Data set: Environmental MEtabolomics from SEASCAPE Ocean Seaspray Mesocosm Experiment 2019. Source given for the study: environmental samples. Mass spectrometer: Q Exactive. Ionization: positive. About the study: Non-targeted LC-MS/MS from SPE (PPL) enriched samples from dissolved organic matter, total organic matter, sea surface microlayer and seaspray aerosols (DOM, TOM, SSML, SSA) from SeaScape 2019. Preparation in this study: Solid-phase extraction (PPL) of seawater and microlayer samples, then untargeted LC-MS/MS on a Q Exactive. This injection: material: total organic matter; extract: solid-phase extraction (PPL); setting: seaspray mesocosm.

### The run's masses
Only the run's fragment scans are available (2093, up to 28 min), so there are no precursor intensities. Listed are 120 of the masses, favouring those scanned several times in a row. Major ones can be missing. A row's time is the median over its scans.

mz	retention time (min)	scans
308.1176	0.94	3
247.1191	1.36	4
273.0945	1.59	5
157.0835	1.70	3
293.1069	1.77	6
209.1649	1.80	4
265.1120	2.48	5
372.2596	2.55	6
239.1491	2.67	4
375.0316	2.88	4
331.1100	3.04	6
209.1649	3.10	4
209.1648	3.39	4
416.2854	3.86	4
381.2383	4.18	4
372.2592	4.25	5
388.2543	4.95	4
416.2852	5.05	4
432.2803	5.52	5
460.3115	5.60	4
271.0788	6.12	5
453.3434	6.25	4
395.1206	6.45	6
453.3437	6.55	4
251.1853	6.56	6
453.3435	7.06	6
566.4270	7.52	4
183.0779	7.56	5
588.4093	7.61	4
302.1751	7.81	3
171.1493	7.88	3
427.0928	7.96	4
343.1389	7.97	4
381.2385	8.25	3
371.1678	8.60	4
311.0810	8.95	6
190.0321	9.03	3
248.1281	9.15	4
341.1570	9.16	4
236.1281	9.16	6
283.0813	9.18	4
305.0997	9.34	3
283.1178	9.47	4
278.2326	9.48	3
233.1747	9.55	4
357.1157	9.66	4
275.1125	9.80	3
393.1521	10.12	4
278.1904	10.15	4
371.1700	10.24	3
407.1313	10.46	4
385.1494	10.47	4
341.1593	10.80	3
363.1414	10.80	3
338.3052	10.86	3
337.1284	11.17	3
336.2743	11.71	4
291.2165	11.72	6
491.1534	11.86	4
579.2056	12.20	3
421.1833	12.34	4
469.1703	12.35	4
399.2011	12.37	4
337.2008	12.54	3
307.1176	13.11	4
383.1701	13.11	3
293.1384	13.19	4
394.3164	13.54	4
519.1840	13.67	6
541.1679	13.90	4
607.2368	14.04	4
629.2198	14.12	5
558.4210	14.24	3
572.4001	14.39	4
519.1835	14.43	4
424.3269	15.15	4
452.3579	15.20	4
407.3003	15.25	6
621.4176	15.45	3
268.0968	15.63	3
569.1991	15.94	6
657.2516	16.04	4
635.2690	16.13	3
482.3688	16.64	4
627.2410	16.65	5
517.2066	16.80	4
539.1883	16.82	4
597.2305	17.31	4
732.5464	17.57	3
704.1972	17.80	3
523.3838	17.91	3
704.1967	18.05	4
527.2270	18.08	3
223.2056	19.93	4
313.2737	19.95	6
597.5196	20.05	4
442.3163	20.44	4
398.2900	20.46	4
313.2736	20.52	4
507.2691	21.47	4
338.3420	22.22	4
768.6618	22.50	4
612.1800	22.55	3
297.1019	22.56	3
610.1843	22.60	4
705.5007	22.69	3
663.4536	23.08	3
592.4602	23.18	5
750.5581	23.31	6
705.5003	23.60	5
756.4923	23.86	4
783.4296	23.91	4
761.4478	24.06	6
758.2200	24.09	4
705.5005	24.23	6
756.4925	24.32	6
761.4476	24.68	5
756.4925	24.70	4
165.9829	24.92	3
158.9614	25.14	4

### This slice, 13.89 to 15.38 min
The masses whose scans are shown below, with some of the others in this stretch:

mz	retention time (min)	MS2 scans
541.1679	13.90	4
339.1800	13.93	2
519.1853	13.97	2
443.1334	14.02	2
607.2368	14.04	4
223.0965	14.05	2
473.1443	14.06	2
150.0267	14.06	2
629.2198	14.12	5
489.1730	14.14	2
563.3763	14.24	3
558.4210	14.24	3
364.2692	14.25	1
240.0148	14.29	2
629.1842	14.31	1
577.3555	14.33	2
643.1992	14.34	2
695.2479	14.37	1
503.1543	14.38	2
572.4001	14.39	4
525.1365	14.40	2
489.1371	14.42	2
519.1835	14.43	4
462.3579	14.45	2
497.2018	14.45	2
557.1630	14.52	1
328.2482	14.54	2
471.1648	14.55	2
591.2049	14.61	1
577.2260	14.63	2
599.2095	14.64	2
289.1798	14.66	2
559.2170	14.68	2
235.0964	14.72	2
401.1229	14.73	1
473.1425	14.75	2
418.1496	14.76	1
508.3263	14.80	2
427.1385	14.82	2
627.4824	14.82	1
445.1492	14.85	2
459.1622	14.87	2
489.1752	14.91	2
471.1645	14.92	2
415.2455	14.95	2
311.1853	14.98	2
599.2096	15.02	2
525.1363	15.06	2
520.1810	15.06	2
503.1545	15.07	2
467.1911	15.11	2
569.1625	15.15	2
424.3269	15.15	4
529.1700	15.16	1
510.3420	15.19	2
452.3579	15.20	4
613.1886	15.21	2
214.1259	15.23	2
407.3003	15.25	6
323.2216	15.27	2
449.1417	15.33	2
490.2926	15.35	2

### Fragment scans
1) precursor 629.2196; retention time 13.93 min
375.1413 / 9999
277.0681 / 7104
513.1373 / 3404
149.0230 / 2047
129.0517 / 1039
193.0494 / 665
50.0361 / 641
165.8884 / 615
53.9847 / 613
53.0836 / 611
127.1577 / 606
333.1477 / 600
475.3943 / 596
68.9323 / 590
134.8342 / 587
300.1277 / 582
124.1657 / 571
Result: Likely formula C30H38O13 ([M+Na]+, ion C30H38NaO13+). Confidence 0.93.
Peak assignments:
- m/z 129.0517 C4H10NaO3+
- m/z 149.0230 C8H5O3+
- m/z 193.0494 C10H9O4+
- m/z 277.0681 C12H14NaO6+
- m/z 333.1477 C22H21O3+
- m/z 375.1413 C18H24NaO7+
- m/z 513.1373 C24H26NaO11+

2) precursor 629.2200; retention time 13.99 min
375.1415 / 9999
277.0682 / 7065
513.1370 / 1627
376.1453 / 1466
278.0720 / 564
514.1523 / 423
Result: Likely formula C30H38O13 ([M+Na]+, ion C30H38NaO13+). Confidence 0.97.
Peak assignments:
- m/z 277.0682 C12H14NaO6+
- m/z 375.1415 C18H24NaO7+
- m/z 513.1370 C24H26NaO11+

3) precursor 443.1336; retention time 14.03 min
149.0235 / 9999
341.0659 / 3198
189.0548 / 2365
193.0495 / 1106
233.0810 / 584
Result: Tentative composition C23H23O9+. Confidence 0.90.
Peak assignments:
- m/z 149.0235 C8H5O3+
- m/z 189.0548 C11H9O3+
- m/z 193.0495 C10H9O4+
- m/z 233.0810 C13H13O4+
- m/z 341.0659 C18H13O7+

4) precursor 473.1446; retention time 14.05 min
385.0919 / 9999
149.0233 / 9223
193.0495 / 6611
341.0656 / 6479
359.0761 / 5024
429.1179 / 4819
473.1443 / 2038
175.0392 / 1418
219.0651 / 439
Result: Tentatively O=C1OCCOCCOC(=O)c2cccc(c2)C(=O)OCCOCCOC(=O)c2cccc1c2 or a related isomer (C24H24O10, [M+H]+). Confidence 0.52.
Peak assignments:
- m/z 149.0233 C8H5O3+
- m/z 175.0392 C10H7O3+
- m/z 193.0495 C10H9O4+
- m/z 219.0651 C12H11O4+
- m/z 341.0656 C18H13O7+
- m/z 359.0761 C18H15O8+
- m/z 385.0919 C20H17O8+ (C4H8O2 lost)
- m/z 429.1179 C22H21O9+ (C2H4O lost)
- m/z 473.1443 C24H25O10+ (precursor)

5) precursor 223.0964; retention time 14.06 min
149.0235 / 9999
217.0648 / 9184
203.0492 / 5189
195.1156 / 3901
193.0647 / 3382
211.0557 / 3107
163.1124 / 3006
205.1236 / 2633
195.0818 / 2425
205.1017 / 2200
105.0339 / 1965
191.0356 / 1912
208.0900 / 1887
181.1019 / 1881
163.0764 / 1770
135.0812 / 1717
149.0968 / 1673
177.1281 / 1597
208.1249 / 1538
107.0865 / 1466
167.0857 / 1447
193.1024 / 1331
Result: Likely formula C12H14O4 ([M+H]+, ion C12H15O4+).

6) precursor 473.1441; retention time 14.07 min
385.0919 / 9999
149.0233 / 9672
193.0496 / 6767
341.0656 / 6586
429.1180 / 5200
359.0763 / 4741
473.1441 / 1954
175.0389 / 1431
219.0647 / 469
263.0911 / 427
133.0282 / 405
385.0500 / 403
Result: The ion is C24H25O10+. Confidence 0.96.
Peak assignments:
- m/z 133.0282 C8H5O2+
- m/z 149.0233 C8H5O3+
- m/z 175.0389 C10H7O3+
- m/z 193.0496 C10H9O4+
- m/z 219.0647 C12H11O4+
- m/z 263.0911 C14H15O5+
- m/z 341.0656 C18H13O7+
- m/z 359.0763 C18H15O8+
- m/z 385.0919 C20H17O8+ (C4H8O2 lost)
- m/z 429.1180 C22H21O9+ (C2H4O lost)
- m/z 473.1441 C24H25O10+ (precursor)

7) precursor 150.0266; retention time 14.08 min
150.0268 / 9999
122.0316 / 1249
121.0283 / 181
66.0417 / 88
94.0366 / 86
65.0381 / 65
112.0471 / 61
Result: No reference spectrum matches. No confident formula. Mass differences fit CO to 122.0316.

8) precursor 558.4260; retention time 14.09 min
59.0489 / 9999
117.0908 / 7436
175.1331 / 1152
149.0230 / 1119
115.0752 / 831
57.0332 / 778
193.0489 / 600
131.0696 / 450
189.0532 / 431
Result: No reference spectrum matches. Formula candidates: C33H56N3O4+ 0.43. Small ions: 117.0908 C6H13O2+, 115.0752 C6H11O2+, 59.0489 C3H7O+, 57.0332 C3H5O+.

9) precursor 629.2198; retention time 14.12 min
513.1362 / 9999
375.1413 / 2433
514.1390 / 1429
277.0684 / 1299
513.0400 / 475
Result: Likely formula C30H38O13 ([M+Na]+, ion C30H38NaO13+). Confidence 0.98.
Peak assignments:
- m/z 277.0684 C12H14NaO6+
- m/z 375.1413 C18H24NaO7+
- m/z 513.1362 C24H26NaO11+

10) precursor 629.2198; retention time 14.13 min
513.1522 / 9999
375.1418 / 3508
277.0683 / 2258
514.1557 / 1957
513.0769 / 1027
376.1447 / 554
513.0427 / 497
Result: Likely formula C30H38O13 ([M+Na]+, ion C30H38NaO13+). This scan alone may not settle the call. Confidence 0.92.
Peak assignments:
- m/z 277.0683 C12H14NaO6+
- m/z 375.1418 C18H24NaO7+

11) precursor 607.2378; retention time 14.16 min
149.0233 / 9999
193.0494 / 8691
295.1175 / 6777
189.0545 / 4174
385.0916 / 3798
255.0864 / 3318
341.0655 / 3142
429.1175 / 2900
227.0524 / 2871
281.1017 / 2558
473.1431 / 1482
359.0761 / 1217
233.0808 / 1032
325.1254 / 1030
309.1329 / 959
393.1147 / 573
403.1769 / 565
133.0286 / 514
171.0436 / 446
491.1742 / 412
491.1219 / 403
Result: This mass peaks at the same time as that of scan 1, and together they fit one molecule, C30H38O13, as [M+Na]+ there and [M+H]+ here. Without that clue: Tentative composition C28H40NaO13+. This scan alone may not settle the call. Confidence 0.69.
Peak assignments:
- m/z 133.0286 C8H5O2+
- m/z 149.0233 C8H5O3+
- m/z 171.0436 C11H7O2+
- m/z 189.0545 C11H9O3+
- m/z 193.0494 C10H9O4+
- m/z 227.0524 C8H12NaO6+
- m/z 233.0808 C13H13O4+
- m/z 255.0864 C12H15O6+
- m/z 281.1017 C14H17O6+
- m/z 295.1175 C15H19O6+
- m/z 309.1329 C16H21O6+
- m/z 325.1254 C14H22NaO7+
- m/z 393.1147 C17H22NaO9+

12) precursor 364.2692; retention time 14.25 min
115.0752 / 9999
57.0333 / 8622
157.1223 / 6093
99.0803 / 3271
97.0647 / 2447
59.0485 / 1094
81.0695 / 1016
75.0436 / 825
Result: Likely formula C18H34O6 ([M+NH4]+, ion C18H38NO6+). Confidence 0.98.
Peak assignments:
- m/z 57.0333 C3H5O+
- m/z 59.0485 C3H7O+
- m/z 75.0436 C3H7O2+
- m/z 81.0695 C6H9+
- m/z 97.0647 C6H9O+
- m/z 99.0803 C6H11O+
- m/z 115.0752 C6H11O2+
- m/z 157.1223 C9H17O2+

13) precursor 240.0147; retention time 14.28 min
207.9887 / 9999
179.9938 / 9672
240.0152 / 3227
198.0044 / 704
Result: Likely methyl 2-(1,3-benzothiazol-2-ylsulfanyl)acetate, COC(=O)CSc1nc2ccccc2s1 (C10H9NO2S2, [M+H]+). Confidence 0.80.
Peak assignments:
- m/z 179.9938 C8H6NS2+ (C2H4O2 lost)
- m/z 198.0044 C8H8NOS2+ (C2H2O lost)
- m/z 207.9887 C9H6NOS2+ (CH4O lost)
- m/z 240.0152 C10H10NO2S2+ (precursor)
Ranked candidates for C10H9NO2S2 [M+H]+:
- methyl 2-(1,3-benzothiazol-2-ylsulfanyl)acetate, COC(=O)CSc1nc2ccccc2s1: 80%
- not listed: 20%

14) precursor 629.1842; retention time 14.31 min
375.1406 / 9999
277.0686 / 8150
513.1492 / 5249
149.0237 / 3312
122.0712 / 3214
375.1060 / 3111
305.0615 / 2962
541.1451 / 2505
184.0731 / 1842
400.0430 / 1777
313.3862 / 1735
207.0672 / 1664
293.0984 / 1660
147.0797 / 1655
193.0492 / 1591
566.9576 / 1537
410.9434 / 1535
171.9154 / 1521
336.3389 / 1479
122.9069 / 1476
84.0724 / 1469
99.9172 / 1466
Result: Tentative composition C29H34NaO14+. This ion alone may not settle the call.

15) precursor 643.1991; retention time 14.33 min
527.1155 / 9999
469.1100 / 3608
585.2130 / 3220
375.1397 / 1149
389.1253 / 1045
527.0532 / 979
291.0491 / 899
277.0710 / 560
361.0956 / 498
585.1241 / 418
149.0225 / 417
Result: Likely formula C30H36O14 ([M+Na]+, ion C30H36NaO14+). This scan alone may not settle the call. Confidence 0.85.
Peak assignments:
- m/z 149.0225 C8H5O3+
- m/z 277.0710 C14H13O6+
- m/z 291.0491 C14H11O7+
- m/z 469.1100 C22H22NaO10+
- m/z 527.1155 C24H24NaO12+

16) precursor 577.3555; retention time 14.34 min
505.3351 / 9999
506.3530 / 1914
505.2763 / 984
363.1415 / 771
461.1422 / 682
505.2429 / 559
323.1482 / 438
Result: Likely formula C27H54O11 ([M+Na]+, ion C27H54NaO11+). This scan alone may not settle the call. Confidence 0.81.
Peak assignments:
- m/z 505.3351 C24H50NaO9+ (C3H4O2 lost)
Ranked candidates for C27H54O11 [M+Na]+:
- CC(O)COC(C)COC(C)COC(C)COC(C)COC(C)COC(C)COC(C)COCCC(=O)O: 23%
- CCCCCCCCOCCOCCOCCOCCOCCOCCOCCOCCOCCC(=O)O: 22%
- not listed: 55%

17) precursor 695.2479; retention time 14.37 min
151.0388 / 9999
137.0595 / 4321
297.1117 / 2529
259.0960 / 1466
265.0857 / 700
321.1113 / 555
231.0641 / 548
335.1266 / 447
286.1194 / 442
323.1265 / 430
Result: The ion is C40H39O11+. Confidence 0.95.
Peak assignments:
- m/z 137.0595 C8H9O2+
- m/z 151.0388 C8H7O3+
- m/z 231.0641 C13H11O4+
- m/z 259.0960 C15H15O4+
- m/z 265.0857 C17H13O3+
- m/z 297.1117 C18H17O4+
- m/z 321.1113 C20H17O4+
- m/z 335.1266 C21H19O4+

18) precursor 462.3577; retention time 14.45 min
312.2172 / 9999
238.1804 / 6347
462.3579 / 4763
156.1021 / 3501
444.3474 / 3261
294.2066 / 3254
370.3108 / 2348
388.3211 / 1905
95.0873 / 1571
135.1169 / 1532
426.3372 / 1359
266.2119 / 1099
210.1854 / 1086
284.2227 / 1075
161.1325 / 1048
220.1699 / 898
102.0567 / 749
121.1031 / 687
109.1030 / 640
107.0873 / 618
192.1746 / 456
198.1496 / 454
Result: The ion is C28H48NO4+. Confidence 0.99.
Peak assignments:
- m/z 135.1169 C10H15+
- m/z 156.1021 C8H14NO2+
- m/z 161.1325 C12H17+
- m/z 192.1746 C13H22N+
- m/z 198.1496 C11H20NO2+
- m/z 210.1854 C13H24NO+
- m/z 220.1699 C14H22NO+
- m/z 238.1804 C14H24NO2+
- m/z 266.2119 C16H28NO2+
- m/z 284.2227 C16H30NO3+
- m/z 294.2066 C17H28NO3+
- m/z 312.2172 C17H30NO4+
- m/z 370.3108 C25H40NO+ (C3H8O3 lost)
- m/z 388.3211 C25H42NO2+ (C3H6O2 lost)
- m/z 426.3372 C28H44NO2+ (2 H2O lost)
- m/z 444.3474 C28H46NO3+ (H2O lost)
- m/z 462.3579 C28H48NO4+ (precursor)

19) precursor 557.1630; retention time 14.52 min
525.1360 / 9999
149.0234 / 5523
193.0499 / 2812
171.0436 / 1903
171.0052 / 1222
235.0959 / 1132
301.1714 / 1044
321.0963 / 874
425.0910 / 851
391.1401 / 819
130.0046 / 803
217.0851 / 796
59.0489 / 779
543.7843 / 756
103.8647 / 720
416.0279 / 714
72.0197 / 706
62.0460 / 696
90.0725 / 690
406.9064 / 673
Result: Likely formula C26H30O12 ([M+Na]+, ion C26H30NaO12+). Confidence 0.91.
Peak assignments:
- m/z 59.0489 C3H7O+
- m/z 149.0234 C8H5O3+
- m/z 171.0436 C11H7O2+
- m/z 193.0499 C10H9O4+
- m/z 217.0851 C13H13O3+
- m/z 235.0959 C13H15O4+
- m/z 321.0963 C16H17O7+
- m/z 525.1360 C25H26NaO11+ (CH4O lost)

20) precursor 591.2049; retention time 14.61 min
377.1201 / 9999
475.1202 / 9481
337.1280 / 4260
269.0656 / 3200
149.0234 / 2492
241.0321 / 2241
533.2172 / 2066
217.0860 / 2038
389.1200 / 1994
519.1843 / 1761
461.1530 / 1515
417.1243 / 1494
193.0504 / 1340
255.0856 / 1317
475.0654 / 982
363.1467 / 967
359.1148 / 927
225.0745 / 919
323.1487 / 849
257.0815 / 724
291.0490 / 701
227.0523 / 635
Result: Likely formula C27H36O13 ([M+Na]+, ion C27H36NaO13+). Confidence 0.91.
Peak assignments:
- m/z 149.0234 C8H5O3+
- m/z 193.0504 C10H9O4+
- m/z 217.0860 C13H13O3+
- m/z 227.0523 C8H12NaO6+
- m/z 241.0321 C8H10NaO7+
- m/z 255.0856 C12H15O6+
- m/z 257.0815 C15H13O4+
- m/z 269.0656 C12H13O7+
- m/z 291.0490 C14H11O7+
- m/z 323.1487 C17H23O6+
- m/z 337.1280 C17H21O7+
- m/z 377.1201 C17H22NaO8+
- m/z 389.1200 C18H22NaO8+
- m/z 475.1202 C21H24NaO11+

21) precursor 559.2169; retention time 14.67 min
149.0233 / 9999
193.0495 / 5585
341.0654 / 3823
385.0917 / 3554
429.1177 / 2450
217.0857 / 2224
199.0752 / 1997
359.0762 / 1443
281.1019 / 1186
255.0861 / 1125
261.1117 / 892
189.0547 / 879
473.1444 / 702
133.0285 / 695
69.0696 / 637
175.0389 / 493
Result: The ion is best explained as C29H35O11+.
Peak assignments:
- m/z 69.0696 C5H9+
- m/z 133.0285 C8H5O2+
- m/z 149.0233 C8H5O3+
- m/z 175.0389 C10H7O3+
- m/z 189.0547 C11H9O3+
- m/z 193.0495 C10H9O4+
- m/z 199.0752 C13H11O2+
- m/z 217.0857 C13H13O3+
- m/z 255.0861 C12H15O6+
- m/z 261.1117 C15H17O4+
- m/z 281.1019 C14H17O6+
- m/z 341.0654 C18H13O7+
- m/z 359.0762 C18H15O8+
- m/z 385.0917 C20H17O8+
- m/z 429.1177 C22H21O9+
- m/z 473.1444 C24H25O10+ (C5H10O lost)

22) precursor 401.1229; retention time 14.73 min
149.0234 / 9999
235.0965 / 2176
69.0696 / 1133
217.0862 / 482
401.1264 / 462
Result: Likely formula C21H20O8 ([M+H]+, ion C21H21O8+). Confidence 0.95.
Peak assignments:
- m/z 69.0696 C5H9+
- m/z 149.0234 C8H5O3+
- m/z 217.0862 C13H13O3+
- m/z 235.0965 C13H15O4+
- m/z 401.1264 C21H21O8+ (precursor)
Ranked candidates for C21H20O8 [M+H]+:
- CC(C)(COC(=O)c1ccc(C(=O)O)cc1)COC(=O)c1ccc(C(=O)O)cc1: 23%
- CC(C)(COC(=O)c1ccccc1C(=O)O)COC(=O)c1ccccc1C(=O)O: 12%
- CC(C)(COC(=O)c1cccc(C(=O)O)c1)COC(=O)c1cccc(C(=O)O)c1: 9%
- 4-[5-(4-carboxybenzoyl)oxypentoxycarbonyl]benzoic acid, O=C(O)c1ccc(C(=O)OCCCCCOC(=O)c2ccc(C(=O)O)cc2)cc1: 5%
- not listed: 51%

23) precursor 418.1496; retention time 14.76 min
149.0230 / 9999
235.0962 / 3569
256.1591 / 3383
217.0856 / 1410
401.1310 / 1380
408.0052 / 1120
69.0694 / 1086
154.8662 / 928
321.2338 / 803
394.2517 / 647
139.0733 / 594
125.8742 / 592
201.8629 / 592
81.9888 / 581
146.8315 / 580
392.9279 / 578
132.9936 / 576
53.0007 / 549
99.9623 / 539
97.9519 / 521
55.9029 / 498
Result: Comes out with scan 22, and the two masses fit one molecule, C21H20O8, as [M+H]+ there and [M+NH4]+ here. The ion is then C21H24NO8+.
Peak assignments:
- m/z 69.0694 C5H9+
- m/z 149.0230 C8H5O3+
- m/z 217.0856 C13H13O3+
- m/z 235.0962 C13H15O4+

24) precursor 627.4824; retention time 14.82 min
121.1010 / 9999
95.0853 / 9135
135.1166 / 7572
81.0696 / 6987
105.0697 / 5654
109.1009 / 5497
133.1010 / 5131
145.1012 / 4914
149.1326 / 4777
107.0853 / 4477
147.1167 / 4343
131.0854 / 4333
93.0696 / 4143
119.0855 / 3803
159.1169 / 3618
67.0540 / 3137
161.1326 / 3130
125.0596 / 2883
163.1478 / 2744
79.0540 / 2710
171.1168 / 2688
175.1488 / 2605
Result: Likely formula C36H66O8 ([M+H]+, ion C36H67O8+). Confidence 0.82.
Peak assignments:
- m/z 67.0540 C5H7+
- m/z 79.0540 C6H7+
- m/z 81.0696 C6H9+
- m/z 93.0696 C7H9+
- m/z 95.0853 C7H11+
- m/z 105.0697 C8H9+
- m/z 107.0853 C8H11+
- m/z 109.1009 C8H13+
- m/z 119.0855 C9H11+
- m/z 121.1010 C9H13+
- m/z 125.0596 C7H9O2+
- m/z 131.0854 C10H11+
- m/z 133.1010 C10H13+
- m/z 135.1166 C10H15+
- m/z 145.1012 C11H13+
- m/z 147.1167 C11H15+
- m/z 149.1326 C11H17+
- m/z 159.1169 C12H15+
- m/z 161.1326 C12H17+
- m/z 163.1478 C12H19+
- m/z 171.1168 C13H15+
- m/z 175.1488 C13H19+

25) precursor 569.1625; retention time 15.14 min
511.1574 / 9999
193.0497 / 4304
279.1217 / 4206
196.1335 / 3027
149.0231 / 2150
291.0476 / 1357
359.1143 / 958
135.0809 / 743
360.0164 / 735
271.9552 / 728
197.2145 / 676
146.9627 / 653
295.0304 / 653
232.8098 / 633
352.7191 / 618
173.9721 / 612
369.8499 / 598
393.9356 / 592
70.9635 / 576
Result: Likely formula C27H30O12 ([M+Na]+, ion C27H30NaO12+). Confidence 0.94.
Peak assignments:
- m/z 135.0809 C9H11O+
- m/z 149.0231 C8H5O3+
- m/z 193.0497 C10H9O4+
- m/z 279.1217 C15H19O5+
- m/z 291.0476 C12H12NaO7+
- m/z 295.0304 C9H11O11+
- m/z 511.1574 C25H28NaO10+ (C2H2O2 lost)

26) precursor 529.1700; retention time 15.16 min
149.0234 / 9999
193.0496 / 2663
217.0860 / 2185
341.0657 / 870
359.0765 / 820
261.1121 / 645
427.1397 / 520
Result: Tentative composition C27H29O11+. Confidence 0.65.
Peak assignments:
- m/z 149.0234 C8H5O3+
- m/z 193.0496 C10H9O4+
- m/z 217.0860 C13H13O3+
- m/z 261.1121 C15H17O4+
- m/z 341.0657 C18H13O7+
- m/z 359.0765 C18H15O8+
- m/z 427.1397 C23H23O8+

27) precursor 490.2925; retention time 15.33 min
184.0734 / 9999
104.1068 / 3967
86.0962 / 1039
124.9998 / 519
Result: Fragments are those of a lysophosphatidylcholine. Mass fits LPC 16:3, C24H44NO7P, as [M+H]+.
Peak assignments:
- m/z 86.0962 C5H12N+
- m/z 104.1068 C5H14NO+
- m/z 124.9998 C2H6O4P+
- m/z 184.0734 C5H15NO4P+

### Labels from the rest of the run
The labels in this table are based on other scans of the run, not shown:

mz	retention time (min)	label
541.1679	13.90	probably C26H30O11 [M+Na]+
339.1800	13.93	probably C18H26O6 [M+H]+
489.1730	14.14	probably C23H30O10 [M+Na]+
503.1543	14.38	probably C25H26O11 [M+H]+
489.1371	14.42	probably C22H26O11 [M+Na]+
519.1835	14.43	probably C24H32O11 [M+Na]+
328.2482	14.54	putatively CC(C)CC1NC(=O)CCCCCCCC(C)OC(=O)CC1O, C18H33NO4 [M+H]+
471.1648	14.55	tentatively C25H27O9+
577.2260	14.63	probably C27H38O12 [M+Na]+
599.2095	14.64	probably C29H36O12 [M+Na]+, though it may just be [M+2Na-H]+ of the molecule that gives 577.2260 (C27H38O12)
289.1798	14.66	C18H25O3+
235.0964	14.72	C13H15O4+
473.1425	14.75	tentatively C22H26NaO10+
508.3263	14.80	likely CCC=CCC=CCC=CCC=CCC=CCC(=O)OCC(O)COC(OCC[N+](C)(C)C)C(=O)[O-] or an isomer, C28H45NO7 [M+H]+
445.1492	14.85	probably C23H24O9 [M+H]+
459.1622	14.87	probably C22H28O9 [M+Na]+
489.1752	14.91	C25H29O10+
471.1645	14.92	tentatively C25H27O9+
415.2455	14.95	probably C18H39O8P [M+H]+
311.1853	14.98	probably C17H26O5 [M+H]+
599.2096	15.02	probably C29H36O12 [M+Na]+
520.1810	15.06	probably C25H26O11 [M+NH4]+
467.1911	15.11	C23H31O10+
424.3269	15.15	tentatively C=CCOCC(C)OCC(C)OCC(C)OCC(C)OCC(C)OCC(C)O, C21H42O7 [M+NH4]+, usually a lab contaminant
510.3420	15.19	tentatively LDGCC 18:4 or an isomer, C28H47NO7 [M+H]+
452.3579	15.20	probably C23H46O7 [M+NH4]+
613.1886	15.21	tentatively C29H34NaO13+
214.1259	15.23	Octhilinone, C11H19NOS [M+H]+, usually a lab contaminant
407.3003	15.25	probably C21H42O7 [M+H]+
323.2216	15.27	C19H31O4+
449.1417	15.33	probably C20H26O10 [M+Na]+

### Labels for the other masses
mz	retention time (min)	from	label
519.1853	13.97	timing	probably [M+H]+ of the molecule that gives 541.1679 (C26H30O11)
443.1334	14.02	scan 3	tentatively C23H23O9+
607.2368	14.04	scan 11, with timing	tentatively C28H40NaO13+, though it may just be [M+H]+ of the molecule that gives 629.2198 (C30H38O13)
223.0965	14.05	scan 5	probably C12H14O4 [M+H]+
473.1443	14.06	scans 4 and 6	tentatively O=C1OCCOCCOC(=O)c2cccc(c2)C(=O)OCCOCCOC(=O)c2cccc1c2 or an isomer, C24H24O10 [M+H]+, usually a lab contaminant
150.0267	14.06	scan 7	unknown
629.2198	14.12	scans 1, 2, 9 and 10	probably C30H38O13 [M+Na]+
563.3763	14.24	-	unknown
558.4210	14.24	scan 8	unknown
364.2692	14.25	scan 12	probably C18H34O6 [M+NH4]+
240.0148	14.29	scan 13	likely methyl 2-(1,3-benzothiazol-2-ylsulfanyl)acetate, C10H9NO2S2 [M+H]+, usually a lab contaminant
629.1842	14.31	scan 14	tentatively C29H34NaO14+
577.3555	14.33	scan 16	probably C27H54O11 [M+Na]+
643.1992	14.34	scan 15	probably C30H36O14 [M+Na]+
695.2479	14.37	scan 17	C40H39O11+
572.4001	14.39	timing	probably [M+NH4]+ of the molecule that gives 577.3555 (C27H54O11)
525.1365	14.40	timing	probably [M+Na]+ of the molecule that gives 503.1543 (C25H26O11)
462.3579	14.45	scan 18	C28H48NO4+
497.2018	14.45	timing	probably [M+H]+ of the molecule that gives 519.1835 (C24H32O11)
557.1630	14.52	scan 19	probably C26H30O12 [M+Na]+
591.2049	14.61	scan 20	probably C27H36O13 [M+Na]+
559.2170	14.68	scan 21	C29H35O11+
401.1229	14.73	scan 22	probably C21H20O8 [M+H]+
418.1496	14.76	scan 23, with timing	probably [M+NH4]+ of the molecule that gives 401.1229 (C21H20O8)
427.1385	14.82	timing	probably [M+H-H2O]+ of the molecule that gives 445.1492 (C23H24O9)
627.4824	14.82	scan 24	probably C36H66O8 [M+H]+
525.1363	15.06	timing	probably [M+Na]+ of the molecule that gives 520.1810 (C25H26O11)
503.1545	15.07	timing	probably [M+H]+ of the molecule that gives 520.1810 (C25H26O11)
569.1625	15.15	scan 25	probably C27H30O12 [M+Na]+
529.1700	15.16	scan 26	tentatively C27H29O11+
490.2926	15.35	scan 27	LPC 16:3, C24H44NO7P [M+H]+

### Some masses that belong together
- At 13.90 min, 2 masses probably come from one molecule, C26H30O11: 541.1679 [M+Na]+ and 519.1853 [M+H]+.
- At 14.33 min, 2 masses probably come from one molecule, C27H54O11: 577.3555 [M+Na]+ and 572.4001 [M+NH4]+.
- At 14.38 min, 2 masses probably come from one molecule, C25H26O11: 503.1543 [M+H]+ and 525.1365 [M+Na]+.
- At 14.43 min, 2 masses probably come from one molecule, C24H32O11: 519.1835 [M+Na]+ and 497.2018 [M+H]+.
- At 14.73 min, 2 masses probably come from one molecule, C21H20O8: 401.1229 [M+H]+ and 418.1496 [M+NH4]+.
- At 14.85 min, 2 masses probably come from one molecule, C23H24O9: 445.1492 [M+H]+ and 427.1385 [M+H-H2O]+.
- At 15.06 min, 3 masses probably come from one molecule, C25H26O11: 520.1810 [M+NH4]+, 503.1545 [M+H]+ and 525.1363 [M+Na]+.